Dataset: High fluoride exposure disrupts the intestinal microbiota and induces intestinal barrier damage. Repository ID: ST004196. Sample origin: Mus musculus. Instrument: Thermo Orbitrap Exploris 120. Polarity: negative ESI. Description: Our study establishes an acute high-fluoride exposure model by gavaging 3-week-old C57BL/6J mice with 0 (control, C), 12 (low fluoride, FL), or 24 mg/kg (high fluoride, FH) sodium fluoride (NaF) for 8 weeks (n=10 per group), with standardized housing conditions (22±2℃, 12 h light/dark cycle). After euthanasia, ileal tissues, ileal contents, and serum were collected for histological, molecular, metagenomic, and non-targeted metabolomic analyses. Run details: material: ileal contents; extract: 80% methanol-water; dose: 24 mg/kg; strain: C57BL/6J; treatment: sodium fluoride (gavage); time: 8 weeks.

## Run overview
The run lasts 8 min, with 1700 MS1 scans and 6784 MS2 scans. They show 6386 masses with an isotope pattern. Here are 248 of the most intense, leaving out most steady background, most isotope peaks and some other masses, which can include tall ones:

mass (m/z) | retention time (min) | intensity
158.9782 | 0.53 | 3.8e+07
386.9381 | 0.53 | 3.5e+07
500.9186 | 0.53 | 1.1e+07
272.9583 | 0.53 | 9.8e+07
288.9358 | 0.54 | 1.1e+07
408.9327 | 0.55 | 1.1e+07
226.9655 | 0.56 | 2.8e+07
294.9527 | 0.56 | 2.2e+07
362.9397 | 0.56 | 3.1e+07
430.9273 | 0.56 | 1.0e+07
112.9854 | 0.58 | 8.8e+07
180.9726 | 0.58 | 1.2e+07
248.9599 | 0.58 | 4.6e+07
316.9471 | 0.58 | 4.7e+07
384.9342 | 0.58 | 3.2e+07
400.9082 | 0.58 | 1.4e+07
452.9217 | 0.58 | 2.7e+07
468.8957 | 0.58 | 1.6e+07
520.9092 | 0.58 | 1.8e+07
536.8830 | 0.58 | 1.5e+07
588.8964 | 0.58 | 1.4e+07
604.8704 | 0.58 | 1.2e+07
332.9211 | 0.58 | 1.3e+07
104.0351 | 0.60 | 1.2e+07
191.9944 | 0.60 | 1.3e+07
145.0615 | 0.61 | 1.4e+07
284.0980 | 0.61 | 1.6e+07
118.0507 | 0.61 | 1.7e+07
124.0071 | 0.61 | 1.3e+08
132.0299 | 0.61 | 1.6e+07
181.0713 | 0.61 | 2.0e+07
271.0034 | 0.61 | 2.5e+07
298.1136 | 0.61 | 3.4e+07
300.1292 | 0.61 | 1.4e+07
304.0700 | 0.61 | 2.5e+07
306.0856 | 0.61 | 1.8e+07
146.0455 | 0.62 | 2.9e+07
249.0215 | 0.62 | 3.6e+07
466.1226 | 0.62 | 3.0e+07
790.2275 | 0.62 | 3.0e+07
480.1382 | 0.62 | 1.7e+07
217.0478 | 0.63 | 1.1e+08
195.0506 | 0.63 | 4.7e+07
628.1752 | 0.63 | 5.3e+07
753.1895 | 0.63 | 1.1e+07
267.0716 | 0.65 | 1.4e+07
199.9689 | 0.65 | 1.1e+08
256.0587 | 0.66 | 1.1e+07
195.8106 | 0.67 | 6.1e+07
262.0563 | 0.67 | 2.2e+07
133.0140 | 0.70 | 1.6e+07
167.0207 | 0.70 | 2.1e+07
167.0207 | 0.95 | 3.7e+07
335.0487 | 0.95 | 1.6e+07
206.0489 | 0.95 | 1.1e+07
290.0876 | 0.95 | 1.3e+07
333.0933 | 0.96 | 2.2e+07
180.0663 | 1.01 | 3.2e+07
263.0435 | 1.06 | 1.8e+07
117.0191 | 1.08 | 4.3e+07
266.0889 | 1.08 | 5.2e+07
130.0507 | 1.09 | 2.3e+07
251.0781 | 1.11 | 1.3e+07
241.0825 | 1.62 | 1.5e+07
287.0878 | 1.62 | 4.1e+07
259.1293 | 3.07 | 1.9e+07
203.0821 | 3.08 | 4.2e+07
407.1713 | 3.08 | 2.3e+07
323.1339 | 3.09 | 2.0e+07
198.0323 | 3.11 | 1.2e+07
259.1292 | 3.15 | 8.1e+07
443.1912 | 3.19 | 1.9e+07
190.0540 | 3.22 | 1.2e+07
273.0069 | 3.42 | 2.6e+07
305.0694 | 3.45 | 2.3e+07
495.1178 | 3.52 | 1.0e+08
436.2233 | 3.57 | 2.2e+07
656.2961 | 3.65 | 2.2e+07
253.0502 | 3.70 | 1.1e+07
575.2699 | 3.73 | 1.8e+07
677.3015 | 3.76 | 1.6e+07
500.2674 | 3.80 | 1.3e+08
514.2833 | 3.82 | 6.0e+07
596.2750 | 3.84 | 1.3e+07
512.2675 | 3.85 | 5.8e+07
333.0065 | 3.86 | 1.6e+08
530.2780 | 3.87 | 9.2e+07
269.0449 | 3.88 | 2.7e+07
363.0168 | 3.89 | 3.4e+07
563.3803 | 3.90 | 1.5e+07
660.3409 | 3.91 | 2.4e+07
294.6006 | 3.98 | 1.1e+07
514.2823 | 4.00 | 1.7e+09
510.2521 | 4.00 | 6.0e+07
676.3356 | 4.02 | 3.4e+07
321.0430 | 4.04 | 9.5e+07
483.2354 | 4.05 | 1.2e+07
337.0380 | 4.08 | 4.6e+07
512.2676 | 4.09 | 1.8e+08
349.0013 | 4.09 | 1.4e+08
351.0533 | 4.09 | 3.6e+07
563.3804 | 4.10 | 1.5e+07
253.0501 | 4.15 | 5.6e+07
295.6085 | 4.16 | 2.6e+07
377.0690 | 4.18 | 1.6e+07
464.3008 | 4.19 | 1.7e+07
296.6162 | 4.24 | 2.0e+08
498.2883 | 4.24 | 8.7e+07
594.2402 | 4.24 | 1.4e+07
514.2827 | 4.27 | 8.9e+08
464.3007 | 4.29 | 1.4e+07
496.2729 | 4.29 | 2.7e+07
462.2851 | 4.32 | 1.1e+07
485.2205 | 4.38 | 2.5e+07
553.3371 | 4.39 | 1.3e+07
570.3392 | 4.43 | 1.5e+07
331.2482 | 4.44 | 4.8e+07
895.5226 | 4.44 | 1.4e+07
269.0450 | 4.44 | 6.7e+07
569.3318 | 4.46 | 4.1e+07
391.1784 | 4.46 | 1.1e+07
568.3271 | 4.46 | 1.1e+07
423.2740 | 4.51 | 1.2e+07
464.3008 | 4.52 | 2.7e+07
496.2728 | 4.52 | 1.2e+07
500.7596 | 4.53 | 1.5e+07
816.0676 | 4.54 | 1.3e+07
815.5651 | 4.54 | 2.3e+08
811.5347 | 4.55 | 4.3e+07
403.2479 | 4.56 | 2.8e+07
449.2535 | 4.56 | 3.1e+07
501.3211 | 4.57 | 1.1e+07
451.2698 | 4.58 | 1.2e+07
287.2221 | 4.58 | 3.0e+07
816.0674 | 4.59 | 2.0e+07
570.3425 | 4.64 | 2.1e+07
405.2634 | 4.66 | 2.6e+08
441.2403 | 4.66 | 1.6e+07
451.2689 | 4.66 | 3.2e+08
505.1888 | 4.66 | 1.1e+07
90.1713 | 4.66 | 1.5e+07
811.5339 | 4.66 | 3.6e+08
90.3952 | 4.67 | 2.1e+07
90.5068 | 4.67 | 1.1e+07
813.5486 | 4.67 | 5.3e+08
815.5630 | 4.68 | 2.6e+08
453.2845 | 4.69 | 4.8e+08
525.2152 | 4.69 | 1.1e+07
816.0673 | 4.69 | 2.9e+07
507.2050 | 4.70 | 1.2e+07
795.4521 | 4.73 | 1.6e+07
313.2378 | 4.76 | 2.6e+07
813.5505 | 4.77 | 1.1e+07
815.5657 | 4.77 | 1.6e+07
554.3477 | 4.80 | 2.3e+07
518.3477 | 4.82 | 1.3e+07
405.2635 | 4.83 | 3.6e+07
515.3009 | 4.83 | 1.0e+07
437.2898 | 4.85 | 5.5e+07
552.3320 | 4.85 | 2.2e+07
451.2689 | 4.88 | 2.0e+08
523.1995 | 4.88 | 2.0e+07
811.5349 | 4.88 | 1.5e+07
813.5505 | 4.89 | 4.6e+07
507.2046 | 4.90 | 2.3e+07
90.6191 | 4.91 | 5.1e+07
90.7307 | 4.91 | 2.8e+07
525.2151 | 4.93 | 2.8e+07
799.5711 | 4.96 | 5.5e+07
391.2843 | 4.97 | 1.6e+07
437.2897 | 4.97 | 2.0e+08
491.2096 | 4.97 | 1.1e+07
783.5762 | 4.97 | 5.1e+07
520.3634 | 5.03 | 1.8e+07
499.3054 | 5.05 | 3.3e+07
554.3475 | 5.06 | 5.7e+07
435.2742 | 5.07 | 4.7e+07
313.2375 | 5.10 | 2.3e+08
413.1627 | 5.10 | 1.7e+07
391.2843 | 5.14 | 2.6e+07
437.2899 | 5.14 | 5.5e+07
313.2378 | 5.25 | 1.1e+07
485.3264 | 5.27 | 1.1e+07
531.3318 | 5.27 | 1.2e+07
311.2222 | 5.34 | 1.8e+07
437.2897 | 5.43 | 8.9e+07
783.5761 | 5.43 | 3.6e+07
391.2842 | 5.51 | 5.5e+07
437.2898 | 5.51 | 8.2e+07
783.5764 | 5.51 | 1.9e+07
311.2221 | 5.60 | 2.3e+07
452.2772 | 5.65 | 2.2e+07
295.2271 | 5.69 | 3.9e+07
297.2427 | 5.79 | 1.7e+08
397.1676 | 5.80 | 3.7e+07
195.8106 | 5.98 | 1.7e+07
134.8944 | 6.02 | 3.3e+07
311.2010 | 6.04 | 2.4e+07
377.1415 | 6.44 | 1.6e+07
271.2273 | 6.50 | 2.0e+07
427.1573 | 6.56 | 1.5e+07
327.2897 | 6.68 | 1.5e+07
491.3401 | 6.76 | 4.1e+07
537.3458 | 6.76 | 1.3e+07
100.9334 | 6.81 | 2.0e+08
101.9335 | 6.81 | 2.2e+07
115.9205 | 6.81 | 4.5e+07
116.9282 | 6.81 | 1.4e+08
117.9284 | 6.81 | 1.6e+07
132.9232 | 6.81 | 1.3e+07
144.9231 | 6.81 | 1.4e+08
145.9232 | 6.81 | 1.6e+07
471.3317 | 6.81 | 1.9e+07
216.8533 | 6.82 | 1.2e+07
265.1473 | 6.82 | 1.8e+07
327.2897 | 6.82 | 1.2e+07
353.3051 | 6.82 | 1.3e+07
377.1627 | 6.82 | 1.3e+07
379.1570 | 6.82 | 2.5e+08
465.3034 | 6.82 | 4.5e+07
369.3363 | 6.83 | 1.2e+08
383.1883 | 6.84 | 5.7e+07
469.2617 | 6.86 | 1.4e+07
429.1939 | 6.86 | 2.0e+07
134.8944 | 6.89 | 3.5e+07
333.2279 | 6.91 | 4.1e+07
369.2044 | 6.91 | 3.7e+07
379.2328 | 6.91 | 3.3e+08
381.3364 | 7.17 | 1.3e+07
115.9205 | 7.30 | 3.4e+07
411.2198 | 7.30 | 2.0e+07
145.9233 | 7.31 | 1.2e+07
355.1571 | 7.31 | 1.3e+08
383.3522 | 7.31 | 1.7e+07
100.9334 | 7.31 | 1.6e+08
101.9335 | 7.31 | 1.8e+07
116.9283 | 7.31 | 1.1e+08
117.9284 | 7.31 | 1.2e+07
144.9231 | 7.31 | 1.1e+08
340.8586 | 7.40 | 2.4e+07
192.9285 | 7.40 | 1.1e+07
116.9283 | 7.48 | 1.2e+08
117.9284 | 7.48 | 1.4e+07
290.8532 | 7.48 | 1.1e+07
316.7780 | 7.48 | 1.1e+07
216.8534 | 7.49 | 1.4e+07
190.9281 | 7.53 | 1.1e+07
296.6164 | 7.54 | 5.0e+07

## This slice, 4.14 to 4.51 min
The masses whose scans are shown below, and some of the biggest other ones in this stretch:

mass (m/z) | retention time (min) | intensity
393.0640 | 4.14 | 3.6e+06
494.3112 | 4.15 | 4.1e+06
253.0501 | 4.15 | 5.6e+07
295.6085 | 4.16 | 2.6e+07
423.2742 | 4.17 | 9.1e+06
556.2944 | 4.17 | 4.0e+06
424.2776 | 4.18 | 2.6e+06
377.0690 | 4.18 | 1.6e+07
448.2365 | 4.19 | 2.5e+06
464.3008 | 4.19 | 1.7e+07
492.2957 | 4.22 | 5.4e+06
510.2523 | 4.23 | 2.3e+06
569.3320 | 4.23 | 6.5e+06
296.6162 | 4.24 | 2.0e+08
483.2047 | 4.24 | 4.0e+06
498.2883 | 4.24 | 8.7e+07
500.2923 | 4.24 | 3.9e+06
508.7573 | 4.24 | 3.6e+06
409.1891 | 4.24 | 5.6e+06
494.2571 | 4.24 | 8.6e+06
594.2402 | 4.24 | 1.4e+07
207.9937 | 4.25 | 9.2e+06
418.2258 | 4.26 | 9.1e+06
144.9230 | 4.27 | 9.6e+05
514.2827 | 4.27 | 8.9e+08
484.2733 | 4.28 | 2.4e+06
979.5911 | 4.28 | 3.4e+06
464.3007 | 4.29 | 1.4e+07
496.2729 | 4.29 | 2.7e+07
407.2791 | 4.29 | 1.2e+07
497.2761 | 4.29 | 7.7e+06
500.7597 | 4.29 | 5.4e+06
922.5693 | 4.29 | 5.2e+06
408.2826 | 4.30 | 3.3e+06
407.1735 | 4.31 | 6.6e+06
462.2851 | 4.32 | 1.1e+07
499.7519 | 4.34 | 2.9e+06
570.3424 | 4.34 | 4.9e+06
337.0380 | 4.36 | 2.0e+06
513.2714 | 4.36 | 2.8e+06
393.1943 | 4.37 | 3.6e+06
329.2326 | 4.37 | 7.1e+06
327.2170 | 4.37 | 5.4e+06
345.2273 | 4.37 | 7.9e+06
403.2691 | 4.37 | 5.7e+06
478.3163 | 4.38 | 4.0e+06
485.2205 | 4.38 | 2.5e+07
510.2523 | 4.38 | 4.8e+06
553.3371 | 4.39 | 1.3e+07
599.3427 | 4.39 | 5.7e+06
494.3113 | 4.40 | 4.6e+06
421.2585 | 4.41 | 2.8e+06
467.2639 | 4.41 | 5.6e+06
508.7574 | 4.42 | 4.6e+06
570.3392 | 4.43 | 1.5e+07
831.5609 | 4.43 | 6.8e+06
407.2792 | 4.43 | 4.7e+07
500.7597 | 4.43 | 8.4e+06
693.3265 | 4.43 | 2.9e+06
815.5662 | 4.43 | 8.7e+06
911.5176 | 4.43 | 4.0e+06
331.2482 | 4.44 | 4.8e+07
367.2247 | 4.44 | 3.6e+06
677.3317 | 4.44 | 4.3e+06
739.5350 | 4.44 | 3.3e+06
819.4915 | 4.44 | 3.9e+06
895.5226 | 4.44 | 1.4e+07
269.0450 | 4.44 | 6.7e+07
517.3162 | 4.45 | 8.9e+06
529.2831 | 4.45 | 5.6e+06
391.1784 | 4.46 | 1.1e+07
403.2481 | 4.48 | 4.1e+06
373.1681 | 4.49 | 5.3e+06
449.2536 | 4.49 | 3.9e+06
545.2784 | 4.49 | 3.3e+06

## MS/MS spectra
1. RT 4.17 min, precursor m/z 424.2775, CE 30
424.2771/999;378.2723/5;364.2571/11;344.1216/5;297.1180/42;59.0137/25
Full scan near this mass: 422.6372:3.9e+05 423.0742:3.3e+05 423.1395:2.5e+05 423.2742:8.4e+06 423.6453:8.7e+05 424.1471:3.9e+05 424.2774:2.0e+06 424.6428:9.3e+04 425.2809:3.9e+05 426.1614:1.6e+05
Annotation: The ion is C24H39O6-. The selected precursor is its M+1 isotope peak.

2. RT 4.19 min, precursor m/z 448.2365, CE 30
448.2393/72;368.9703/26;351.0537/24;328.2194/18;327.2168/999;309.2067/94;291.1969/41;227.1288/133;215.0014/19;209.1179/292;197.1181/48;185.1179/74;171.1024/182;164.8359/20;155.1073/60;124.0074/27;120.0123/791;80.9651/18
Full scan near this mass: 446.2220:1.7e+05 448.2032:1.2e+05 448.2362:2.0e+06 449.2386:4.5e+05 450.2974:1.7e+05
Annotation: The ion is C21H38NO7S-.
Assigned peaks:
120.0123 C3H6NO2S-
155.1073 C9H15O2-
171.1024 C9H15O3-
185.1179 C10H17O3-
197.1181 C11H17O3-
209.1179 C12H17O3-
227.1288 C12H19O4-
291.1969 C18H27O3-
309.2067 C18H29O4-
327.2168 C18H31O5-
448.2393 precursor

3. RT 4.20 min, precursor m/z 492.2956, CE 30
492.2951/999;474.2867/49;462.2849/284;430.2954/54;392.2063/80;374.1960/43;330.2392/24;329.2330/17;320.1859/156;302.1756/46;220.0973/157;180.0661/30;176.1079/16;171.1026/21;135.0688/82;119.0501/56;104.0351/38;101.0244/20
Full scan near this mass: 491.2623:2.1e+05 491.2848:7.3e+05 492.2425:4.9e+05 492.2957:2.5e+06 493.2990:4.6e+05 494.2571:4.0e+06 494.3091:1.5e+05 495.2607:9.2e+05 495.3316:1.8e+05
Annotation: Tentative composition C27H42NO7-.
Assigned peaks:
101.0244 C4H5O3-
104.0351 C3H6NO3-
119.0501 C8H7O-
135.0688 C8H9NO-•
171.1026 C9H15O3-
176.1079 C11H14NO-
180.0661 C9H10NO3-
220.0973 C12H14NO3-
302.1756 C18H24NO3-
320.1859 C18H26NO4-
329.2330 C18H33O5-
374.1960 C21H28NO5-
392.2063 C21H30NO6-
430.2954 C26H40NO4- (CH2O3 lost)
462.2849 C26H40NO6- (CH2O lost)
492.2951 precursor

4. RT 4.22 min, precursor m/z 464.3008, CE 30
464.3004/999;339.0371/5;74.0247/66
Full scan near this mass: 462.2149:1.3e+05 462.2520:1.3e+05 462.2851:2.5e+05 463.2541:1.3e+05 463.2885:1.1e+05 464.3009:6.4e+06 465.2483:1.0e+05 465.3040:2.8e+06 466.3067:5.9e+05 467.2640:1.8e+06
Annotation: Ion C26H42NO6-, likely [M-H]- of C26H43NO6; structure open. Class: Steroids and steroid derivatives. A better scan would help confirm this.
Assigned peaks:
74.0247 C2H4NO2-
464.3004 precursor
Possible structures for C26H43NO6 [M-H]- (probability):
0.21 CC(CCC(=O)NCC(=O)O)C1CCC2C3CC(O)C4CC(O)CCC4(C)C3CC(O)C12C
0.07 CC(CCC(=O)NCC(=O)O)C1CCC2C3CC(O)C4C(O)CCCC4(C)C3CC(O)C12C
0.06 CC(CCC(=O)NCC(=O)O)C1CCC2C3C(O)CC4CC(O)CCC4(C)C3CC(C)C12O
0.05 glycohyocholic acid, CC(CCC(=O)NCC(=O)O)C1CCC2C3C(O)C(O)C4CC(O)CCC4(C)C3CCC12C
0.03 CC(CCC(=O)NCC(=O)O)C1CCC2C3(O)CCC4CC(O)CCC4(C)C3CC(O)C12C
0.58 none of these

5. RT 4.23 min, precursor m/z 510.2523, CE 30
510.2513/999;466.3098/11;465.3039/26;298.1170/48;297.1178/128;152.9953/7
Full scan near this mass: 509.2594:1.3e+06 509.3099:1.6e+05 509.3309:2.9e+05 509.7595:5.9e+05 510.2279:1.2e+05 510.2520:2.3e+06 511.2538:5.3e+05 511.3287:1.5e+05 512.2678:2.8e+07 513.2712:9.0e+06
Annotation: Tentative composition C26H40NO7S-. Another ion of the same compound would help confirm this.

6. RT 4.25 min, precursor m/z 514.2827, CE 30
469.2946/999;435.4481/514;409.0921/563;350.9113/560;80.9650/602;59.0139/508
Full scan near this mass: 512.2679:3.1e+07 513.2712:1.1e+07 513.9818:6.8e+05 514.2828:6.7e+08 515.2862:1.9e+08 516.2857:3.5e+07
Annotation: Tentative composition C26H44NO7S-. Possibly formed in the source. Much of the strong signal is not assigned to this ion.

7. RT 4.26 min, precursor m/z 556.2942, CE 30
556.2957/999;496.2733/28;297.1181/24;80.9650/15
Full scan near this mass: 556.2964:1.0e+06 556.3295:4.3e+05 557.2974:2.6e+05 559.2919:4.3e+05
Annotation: Tentative composition C28H46NO8S-. A better scan would help confirm this.
Assigned peaks:
80.9650 HO3S-
297.1181 C18H19NOS-•
496.2733 C26H42NO6S- (C2H4O2 lost)
556.2957 precursor

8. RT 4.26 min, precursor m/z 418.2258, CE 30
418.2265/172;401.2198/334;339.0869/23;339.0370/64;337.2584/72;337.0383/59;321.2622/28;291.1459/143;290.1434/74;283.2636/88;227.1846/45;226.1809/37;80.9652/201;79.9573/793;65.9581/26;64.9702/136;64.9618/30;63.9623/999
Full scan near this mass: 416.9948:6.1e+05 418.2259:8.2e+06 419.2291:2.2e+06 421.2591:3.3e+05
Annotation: Ion C20H36NO6S-, likely [M-H]- of C20H37NO6S; structure open.
Assigned peaks:
64.9702 HO2S-
80.9652 HO3S-
283.2636 C18H35O2-
290.1434 C13H24NO4S-
418.2265 precursor

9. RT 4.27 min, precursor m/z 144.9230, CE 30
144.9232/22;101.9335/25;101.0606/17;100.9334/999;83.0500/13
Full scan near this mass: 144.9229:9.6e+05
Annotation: Reads as inorganic or metal-containing ion. A better scan would help confirm this.

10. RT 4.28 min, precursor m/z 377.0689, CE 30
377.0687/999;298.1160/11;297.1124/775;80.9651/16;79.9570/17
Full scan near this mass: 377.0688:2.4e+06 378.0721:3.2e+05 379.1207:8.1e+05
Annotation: Ion C18H17O7S-, likely [M-H]- of C18H18O7S; structure open.
Assigned peaks:
297.1124 C18H17O4- (SO3 lost)
377.0687 precursor

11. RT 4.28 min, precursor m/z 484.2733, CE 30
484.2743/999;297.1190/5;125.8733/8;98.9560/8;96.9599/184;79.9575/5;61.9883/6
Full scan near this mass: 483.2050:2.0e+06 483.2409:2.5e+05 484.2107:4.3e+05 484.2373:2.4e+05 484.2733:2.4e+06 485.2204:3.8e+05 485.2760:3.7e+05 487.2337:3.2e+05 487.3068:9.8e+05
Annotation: Tentative formulas, best first: C25H42NO6S-, score 0.34.

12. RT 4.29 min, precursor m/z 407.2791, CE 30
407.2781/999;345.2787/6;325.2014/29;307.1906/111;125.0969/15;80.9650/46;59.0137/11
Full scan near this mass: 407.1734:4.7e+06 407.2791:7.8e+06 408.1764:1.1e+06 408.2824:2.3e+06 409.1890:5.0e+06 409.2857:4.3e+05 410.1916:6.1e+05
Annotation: Tentative composition C24H39O5-. Possibly formed in the source.
Assigned peaks:
59.0137 C2H3O2-
125.0969 C8H13O-
307.1906 C18H27O4-
325.2014 C18H29O5- (C6H10 lost)
345.2787 C23H37O2- (CH2O3 lost)
407.2781 precursor

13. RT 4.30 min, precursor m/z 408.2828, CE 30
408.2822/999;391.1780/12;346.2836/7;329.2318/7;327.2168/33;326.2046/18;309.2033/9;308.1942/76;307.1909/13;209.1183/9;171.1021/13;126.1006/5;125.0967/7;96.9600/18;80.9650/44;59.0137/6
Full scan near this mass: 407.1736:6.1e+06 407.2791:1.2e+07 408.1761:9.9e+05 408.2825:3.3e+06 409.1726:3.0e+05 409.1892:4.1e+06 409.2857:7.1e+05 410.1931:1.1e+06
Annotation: The ion is C24H39O5-. The selected precursor is its M+1 isotope peak.

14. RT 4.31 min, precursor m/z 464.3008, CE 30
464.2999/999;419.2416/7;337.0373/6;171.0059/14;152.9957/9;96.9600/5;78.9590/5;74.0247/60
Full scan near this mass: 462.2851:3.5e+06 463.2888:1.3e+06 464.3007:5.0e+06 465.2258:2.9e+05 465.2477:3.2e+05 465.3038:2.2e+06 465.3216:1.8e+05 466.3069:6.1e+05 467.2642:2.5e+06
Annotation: Ion C26H42NO6-, likely [M-H]- of C26H43NO6; structure open. Class: Steroids and steroid derivatives. A better scan would help confirm this.
Assigned peaks:
74.0247 C2H4NO2-
464.2999 precursor
Possible structures for C26H43NO6 [M-H]- (probability):
0.21 CC(CCC(=O)NCC(=O)O)C1CCC2C3CC(O)C4CC(O)CCC4(C)C3CC(O)C12C
0.07 CC(CCC(=O)NCC(=O)O)C1CCC2C3CC(O)C4C(O)CCCC4(C)C3CC(O)C12C
0.06 CC(CCC(=O)NCC(=O)O)C1CCC2C3C(O)CC4CC(O)CCC4(C)C3CC(C)C12O
0.05 glycohyocholic acid, CC(CCC(=O)NCC(=O)O)C1CCC2C3C(O)C(O)C4CC(O)CCC4(C)C3CCC12C
0.03 CC(CCC(=O)NCC(=O)O)C1CCC2C3(O)CCC4CC(O)CCC4(C)C3CC(O)C12C
0.58 none of these

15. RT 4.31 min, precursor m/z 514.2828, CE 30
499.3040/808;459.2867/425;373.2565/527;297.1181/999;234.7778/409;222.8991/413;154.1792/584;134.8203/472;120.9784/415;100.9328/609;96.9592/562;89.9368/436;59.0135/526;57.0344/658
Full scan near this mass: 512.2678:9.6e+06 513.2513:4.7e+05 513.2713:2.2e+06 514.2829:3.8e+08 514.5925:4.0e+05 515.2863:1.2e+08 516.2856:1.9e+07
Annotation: Tentative composition C26H44NO7S-. Possibly formed in the source. Much of the strong signal is not assigned to this ion.

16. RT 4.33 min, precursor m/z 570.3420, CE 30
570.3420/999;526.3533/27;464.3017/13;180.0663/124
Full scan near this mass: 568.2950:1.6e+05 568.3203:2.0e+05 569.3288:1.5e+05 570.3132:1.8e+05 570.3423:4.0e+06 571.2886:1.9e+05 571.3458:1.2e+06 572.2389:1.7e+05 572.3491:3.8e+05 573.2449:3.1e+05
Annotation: Likely Tyr-CA, CC(CCC(=O)NC(Cc1ccc(O)cc1)C(=O)O)C1CCC2C3C(O)CC4CC(O)CCC4(C)C3CC(O)C12C or a close isomer (C33H49NO7, [M-H]-).
Assigned peaks:
180.0663 C9H10NO3-
464.3017 C26H42NO6-
526.3533 C32H48NO5- (CO2 lost)
570.3420 precursor
Possible structures for C33H49NO7 [M-H]- (probability):
0.10 Tyr-CA, CC(CCC(=O)NC(Cc1ccc(O)cc1)C(=O)O)C1CCC2C3C(O)CC4CC(O)CCC4(C)C3CC(O)C12C
0.05 Tyr-aMCA, CC(CCC(=O)NC(Cc1ccc(O)cc1)C(=O)O)C1CCC2C3C(O)C(O)C4CC(O)CCC4(C)C3CCC12C (in silico)
0.03 CC(CCC(=O)NC(Cc1ccc(O)cc1)C(=O)O)C1C(O)CC2C3C(O)CC4CC(O)CCC4(C)C3CCC21C (in silico)
0.82 none of these

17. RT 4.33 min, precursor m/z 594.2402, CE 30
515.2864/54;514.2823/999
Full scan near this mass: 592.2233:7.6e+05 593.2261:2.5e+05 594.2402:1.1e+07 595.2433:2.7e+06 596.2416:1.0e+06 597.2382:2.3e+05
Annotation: Ion C26H44NO10S2-, likely [M-H]- of C26H45NO10S2; structure open. Class: Steroids and steroid derivatives.
Assigned peaks:
514.2823 C26H44NO7S- (SO3 lost)
Possible structures for C26H45NO10S2 [M-H]- (probability):
0.12 CC(CCC(=O)NCCS(=O)(=O)O)C1CCC2C3C(OS(=O)(=O)O)CC4CC(O)CCC4(C)C3CC(O)C12C
0.10 CC(CCC(=O)NCCS(=O)(=O)O)C1CCC2C3C(OS(=O)(=O)O)C(O)C4CC(O)CCC4(C)C3CCC12C
0.10 3-Sulfocholyltaurine, CC(CCC(=O)NCCS(=O)(=O)O)C1CCC2C3C(O)CC4CC(OS(=O)(=O)O)CCC4(C)C3CC(O)C12C
0.68 none of these

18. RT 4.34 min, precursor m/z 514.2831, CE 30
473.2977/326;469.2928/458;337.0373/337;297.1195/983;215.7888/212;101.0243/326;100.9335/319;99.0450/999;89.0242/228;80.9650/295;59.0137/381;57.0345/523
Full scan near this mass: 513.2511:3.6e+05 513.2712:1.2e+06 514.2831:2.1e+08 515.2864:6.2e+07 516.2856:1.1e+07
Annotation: Tentative composition C26H44NO7S-. Possibly formed in the source.
Assigned peaks:
57.0345 C3H5O-
59.0137 C2H3O2-
80.9650 HO3S-
89.0242 C3H5O3-
99.0450 C5H7O2-
101.0243 C4H5O3-

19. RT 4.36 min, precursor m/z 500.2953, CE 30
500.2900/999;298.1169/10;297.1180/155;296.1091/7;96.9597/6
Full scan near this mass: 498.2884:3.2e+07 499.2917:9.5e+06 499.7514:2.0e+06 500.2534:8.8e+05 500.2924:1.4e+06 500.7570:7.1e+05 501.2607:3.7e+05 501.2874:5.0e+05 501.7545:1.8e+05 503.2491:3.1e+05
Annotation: Tentative composition C26H44NO6S-. The selected precursor is its M+2 isotope peak. The spectrum may be mixed.

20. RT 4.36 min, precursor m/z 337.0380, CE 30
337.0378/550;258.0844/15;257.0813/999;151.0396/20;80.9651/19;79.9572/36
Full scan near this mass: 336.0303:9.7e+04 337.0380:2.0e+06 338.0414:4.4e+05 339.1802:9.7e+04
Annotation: Ion C15H13O7S-, likely [M-H]- of C15H14O7S; structure open.
Assigned peaks:
257.0813 C15H13O4- (SO3 lost)
337.0378 precursor

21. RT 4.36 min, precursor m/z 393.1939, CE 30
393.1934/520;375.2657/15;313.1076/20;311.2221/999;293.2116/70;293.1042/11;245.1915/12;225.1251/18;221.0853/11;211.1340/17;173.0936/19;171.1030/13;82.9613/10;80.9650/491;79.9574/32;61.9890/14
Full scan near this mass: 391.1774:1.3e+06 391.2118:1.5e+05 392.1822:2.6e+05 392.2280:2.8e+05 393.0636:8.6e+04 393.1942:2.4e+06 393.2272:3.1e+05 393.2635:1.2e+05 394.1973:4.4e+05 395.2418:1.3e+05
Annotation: The ion is C18H33O7S-.
Assigned peaks:
80.9650 HO3S-
293.2116 C18H29O3-
311.2221 C18H31O4- (H2O3S lost)
393.1934 precursor

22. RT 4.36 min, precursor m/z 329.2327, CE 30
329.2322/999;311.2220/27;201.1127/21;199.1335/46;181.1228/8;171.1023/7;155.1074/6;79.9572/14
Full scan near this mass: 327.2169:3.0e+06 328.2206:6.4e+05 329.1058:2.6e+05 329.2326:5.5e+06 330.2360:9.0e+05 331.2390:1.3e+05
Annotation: The ion is C18H33O5-.
Assigned peaks:
155.1074 C9H15O2-
171.1023 C9H15O3-
181.1228 C11H17O2-
199.1335 C11H19O3-
201.1127 C10H17O4-
311.2220 C18H31O4- (H2O lost)
329.2322 precursor

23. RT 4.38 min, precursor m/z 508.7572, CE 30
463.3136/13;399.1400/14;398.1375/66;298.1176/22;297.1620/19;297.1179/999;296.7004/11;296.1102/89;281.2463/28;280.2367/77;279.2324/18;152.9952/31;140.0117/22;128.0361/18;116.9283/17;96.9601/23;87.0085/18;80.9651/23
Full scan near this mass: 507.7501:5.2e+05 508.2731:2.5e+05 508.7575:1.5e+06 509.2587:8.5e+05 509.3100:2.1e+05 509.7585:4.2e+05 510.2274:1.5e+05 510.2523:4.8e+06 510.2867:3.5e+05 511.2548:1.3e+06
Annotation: Reads as multiply charged ion. Another ion of the same compound would help confirm this.

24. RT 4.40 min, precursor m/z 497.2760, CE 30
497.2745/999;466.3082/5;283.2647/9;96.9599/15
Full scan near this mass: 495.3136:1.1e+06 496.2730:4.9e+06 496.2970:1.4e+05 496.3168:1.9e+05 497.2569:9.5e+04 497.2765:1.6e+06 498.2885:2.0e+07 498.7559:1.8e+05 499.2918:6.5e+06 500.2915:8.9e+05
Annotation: The ion is C26H41O9-. Another ion of the same compound would help confirm this.

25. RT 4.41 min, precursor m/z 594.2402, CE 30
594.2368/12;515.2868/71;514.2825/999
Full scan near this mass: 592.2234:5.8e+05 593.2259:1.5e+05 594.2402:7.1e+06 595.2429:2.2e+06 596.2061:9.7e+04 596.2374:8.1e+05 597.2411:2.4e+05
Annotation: Ion C26H44NO10S2-, likely [M-H]- of C26H45NO10S2; structure open. Class: Steroids and steroid derivatives.
Assigned peaks:
514.2825 C26H44NO7S- (SO3 lost)
594.2368 precursor
Possible structures for C26H45NO10S2 [M-H]- (probability):
0.12 CC(CCC(=O)NCCS(=O)(=O)O)C1CCC2C3C(OS(=O)(=O)O)CC4CC(O)CCC4(C)C3CC(O)C12C
0.10 CC(CCC(=O)NCCS(=O)(=O)O)C1CCC2C3C(OS(=O)(=O)O)C(O)C4CC(O)CCC4(C)C3CCC12C
0.10 3-Sulfocholyltaurine, CC(CCC(=O)NCCS(=O)(=O)O)C1CCC2C3C(O)CC4CC(OS(=O)(=O)O)CCC4(C)C3CC(O)C12C
0.68 none of these

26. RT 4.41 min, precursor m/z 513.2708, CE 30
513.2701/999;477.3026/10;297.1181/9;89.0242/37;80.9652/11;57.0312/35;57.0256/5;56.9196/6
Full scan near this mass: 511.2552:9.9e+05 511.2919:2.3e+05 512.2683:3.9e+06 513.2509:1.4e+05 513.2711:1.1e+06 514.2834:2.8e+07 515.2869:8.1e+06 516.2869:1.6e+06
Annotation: Tentative composition C26H41O10-. Another ion of the same compound would help confirm this.

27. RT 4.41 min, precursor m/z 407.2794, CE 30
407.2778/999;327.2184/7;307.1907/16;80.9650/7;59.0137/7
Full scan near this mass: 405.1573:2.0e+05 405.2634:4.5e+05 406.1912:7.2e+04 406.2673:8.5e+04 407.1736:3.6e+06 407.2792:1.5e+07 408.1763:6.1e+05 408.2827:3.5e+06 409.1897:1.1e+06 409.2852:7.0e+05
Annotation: The ion is C24H39O5-. A better scan would help confirm this.
Assigned peaks:
59.0137 C2H3O2-
307.1907 C18H27O4-
407.2778 precursor

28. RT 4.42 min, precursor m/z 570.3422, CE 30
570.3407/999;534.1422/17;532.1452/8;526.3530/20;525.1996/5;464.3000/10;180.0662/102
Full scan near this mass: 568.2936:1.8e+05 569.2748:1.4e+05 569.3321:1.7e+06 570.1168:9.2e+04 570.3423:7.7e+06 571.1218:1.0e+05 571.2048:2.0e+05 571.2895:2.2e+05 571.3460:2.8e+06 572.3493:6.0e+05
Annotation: Likely Tyr-CA, CC(CCC(=O)NC(Cc1ccc(O)cc1)C(=O)O)C1CCC2C3C(O)CC4CC(O)CCC4(C)C3CC(O)C12C or a close isomer (C33H49NO7, [M-H]-). Class: Steroids and steroid derivatives.
Assigned peaks:
180.0662 C9H10NO3-
464.3000 C26H42NO6-
526.3530 C32H48NO5- (CO2 lost)
570.3407 precursor
Possible structures for C33H49NO7 [M-H]- (probability):
0.10 Tyr-CA, CC(CCC(=O)NC(Cc1ccc(O)cc1)C(=O)O)C1CCC2C3C(O)CC4CC(O)CCC4(C)C3CC(O)C12C
0.05 Tyr-aMCA, CC(CCC(=O)NC(Cc1ccc(O)cc1)C(=O)O)C1CCC2C3C(O)C(O)C4CC(O)CCC4(C)C3CCC12C (in silico)
0.03 CC(CCC(=O)NC(Cc1ccc(O)cc1)C(=O)O)C1C(O)CC2C3C(O)CC4CC(O)CCC4(C)C3CCC21C (in silico)
0.82 none of these

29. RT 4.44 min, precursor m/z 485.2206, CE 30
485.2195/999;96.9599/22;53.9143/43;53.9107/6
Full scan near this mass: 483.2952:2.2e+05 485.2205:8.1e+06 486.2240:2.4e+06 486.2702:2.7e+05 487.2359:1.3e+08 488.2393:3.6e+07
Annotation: Tentative composition C24H37O8S-.

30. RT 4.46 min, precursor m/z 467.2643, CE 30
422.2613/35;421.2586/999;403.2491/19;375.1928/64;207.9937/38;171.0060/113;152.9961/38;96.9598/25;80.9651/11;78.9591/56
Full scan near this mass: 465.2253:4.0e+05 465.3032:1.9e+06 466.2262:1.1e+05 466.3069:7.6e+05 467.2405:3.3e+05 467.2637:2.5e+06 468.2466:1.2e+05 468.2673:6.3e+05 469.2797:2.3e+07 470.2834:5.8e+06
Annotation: Tentative composition C25H39O8-. Another ion of the same compound would help confirm this.
Assigned peaks:
421.2586 C24H37O6- (CH2O2 lost)

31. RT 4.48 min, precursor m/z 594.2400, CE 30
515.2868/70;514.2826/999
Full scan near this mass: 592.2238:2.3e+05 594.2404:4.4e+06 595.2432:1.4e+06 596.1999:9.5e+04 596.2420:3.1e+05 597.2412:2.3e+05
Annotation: Ion C26H44NO10S2-, likely [M-H]- of C26H45NO10S2; structure open. Class: Steroids and steroid derivatives.
Assigned peaks:
514.2826 C26H44NO7S- (SO3 lost)
Possible structures for C26H45NO10S2 [M-H]- (probability):
0.12 CC(CCC(=O)NCCS(=O)(=O)O)C1CCC2C3C(OS(=O)(=O)O)CC4CC(O)CCC4(C)C3CC(O)C12C
0.10 CC(CCC(=O)NCCS(=O)(=O)O)C1CCC2C3C(OS(=O)(=O)O)C(O)C4CC(O)CCC4(C)C3CCC12C
0.10 3-Sulfocholyltaurine, CC(CCC(=O)NCCS(=O)(=O)O)C1CCC2C3C(O)CC4CC(OS(=O)(=O)O)CCC4(C)C3CC(O)C12C
0.68 none of these

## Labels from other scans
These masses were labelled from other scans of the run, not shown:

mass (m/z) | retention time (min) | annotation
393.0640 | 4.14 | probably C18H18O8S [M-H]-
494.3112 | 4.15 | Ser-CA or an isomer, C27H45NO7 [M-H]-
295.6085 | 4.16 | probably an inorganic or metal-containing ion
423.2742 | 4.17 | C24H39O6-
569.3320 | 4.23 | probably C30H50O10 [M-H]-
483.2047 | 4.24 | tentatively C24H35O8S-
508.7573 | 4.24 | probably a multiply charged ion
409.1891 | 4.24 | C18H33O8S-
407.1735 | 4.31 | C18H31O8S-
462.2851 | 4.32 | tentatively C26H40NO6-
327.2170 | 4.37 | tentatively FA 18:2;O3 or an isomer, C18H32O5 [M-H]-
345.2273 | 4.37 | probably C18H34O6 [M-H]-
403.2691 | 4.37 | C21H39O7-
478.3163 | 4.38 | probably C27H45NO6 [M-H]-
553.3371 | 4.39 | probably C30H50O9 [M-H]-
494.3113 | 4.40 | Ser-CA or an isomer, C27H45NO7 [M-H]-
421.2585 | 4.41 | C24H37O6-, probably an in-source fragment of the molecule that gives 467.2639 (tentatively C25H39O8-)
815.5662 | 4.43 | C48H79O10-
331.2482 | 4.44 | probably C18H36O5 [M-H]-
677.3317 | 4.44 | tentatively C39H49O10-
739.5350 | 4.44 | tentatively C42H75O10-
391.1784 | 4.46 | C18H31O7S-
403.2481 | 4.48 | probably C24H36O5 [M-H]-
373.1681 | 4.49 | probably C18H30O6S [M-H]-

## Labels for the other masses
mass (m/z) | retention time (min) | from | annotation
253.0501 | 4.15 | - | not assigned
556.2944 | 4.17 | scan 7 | tentatively C28H46NO8S-
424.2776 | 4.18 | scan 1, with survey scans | probably an isotope peak of 423.2742
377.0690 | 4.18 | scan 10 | probably C18H18O7S [M-H]-
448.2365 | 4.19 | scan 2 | C21H38NO7S-
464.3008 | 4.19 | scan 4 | probably C26H43NO6 [M-H]-
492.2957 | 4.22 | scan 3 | tentatively C27H42NO7-
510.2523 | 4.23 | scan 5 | tentatively C26H40NO7S-
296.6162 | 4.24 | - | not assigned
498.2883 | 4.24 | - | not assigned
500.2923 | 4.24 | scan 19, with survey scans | probably an isotope peak of 498.2883
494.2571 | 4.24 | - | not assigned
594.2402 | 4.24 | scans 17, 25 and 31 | probably C26H45NO10S2 [M-H]-
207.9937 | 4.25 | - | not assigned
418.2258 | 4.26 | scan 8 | probably C20H37NO6S [M-H]-
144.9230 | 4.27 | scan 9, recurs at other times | probably an inorganic or metal-containing ion (perhaps background, or a peak's tail)
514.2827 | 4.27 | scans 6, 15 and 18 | tentatively C26H44NO7S- (the spectrum may be mixed)
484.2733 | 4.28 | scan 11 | not assigned
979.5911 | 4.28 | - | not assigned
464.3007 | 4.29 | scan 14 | probably C26H43NO6 [M-H]-
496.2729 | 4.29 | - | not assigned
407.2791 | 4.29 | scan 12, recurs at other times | tentatively C24H39O5- (perhaps background, or a peak's tail)
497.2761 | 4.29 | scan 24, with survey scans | probably an isotope peak of 496.2729, and not the ion that its scan alone suggests
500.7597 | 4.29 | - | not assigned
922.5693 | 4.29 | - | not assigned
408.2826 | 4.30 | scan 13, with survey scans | probably an isotope peak of 407.2791
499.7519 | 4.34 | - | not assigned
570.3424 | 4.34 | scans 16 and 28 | likely Tyr-CA or an isomer, C33H49NO7 [M-H]-
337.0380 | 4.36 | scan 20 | probably C15H14O7S [M-H]-
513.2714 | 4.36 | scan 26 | tentatively C26H41O10-
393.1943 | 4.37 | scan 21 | C18H33O7S-
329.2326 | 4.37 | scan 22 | C18H33O5-
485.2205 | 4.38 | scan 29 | tentatively C24H37O8S-
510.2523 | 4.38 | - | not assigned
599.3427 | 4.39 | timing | probably [M+HCOO]- of the molecule that gives 553.3371 (C30H50O9)
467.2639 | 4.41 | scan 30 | tentatively C25H39O8-
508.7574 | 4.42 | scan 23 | probably a multiply charged ion
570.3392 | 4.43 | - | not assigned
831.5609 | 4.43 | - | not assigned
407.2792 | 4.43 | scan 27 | probably C24H39O5-
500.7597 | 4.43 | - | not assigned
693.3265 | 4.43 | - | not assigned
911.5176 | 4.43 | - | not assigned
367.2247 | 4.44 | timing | probably [M+Cl]- of the molecule that gives 331.2482 (C18H36O5)
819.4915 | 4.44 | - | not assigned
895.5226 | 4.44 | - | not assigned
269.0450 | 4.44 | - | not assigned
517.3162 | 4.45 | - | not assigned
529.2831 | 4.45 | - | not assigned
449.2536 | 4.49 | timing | probably [M+HCOO]- of the molecule that gives 403.2481 (C24H36O5)
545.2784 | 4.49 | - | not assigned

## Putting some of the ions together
- At 4.39 min, 2 masses probably come from one molecule, C30H50O9: 553.3371 [M-H]- and 599.3427 [M+HCOO]-.
- At 4.44 min, 2 masses probably come from one molecule, C18H36O5: 331.2482 [M-H]- and 367.2247 [M+Cl]-.
- At 4.48 min, 2 masses probably come from one molecule, C24H36O5: 403.2481 [M-H]- and 449.2536 [M+HCOO]-.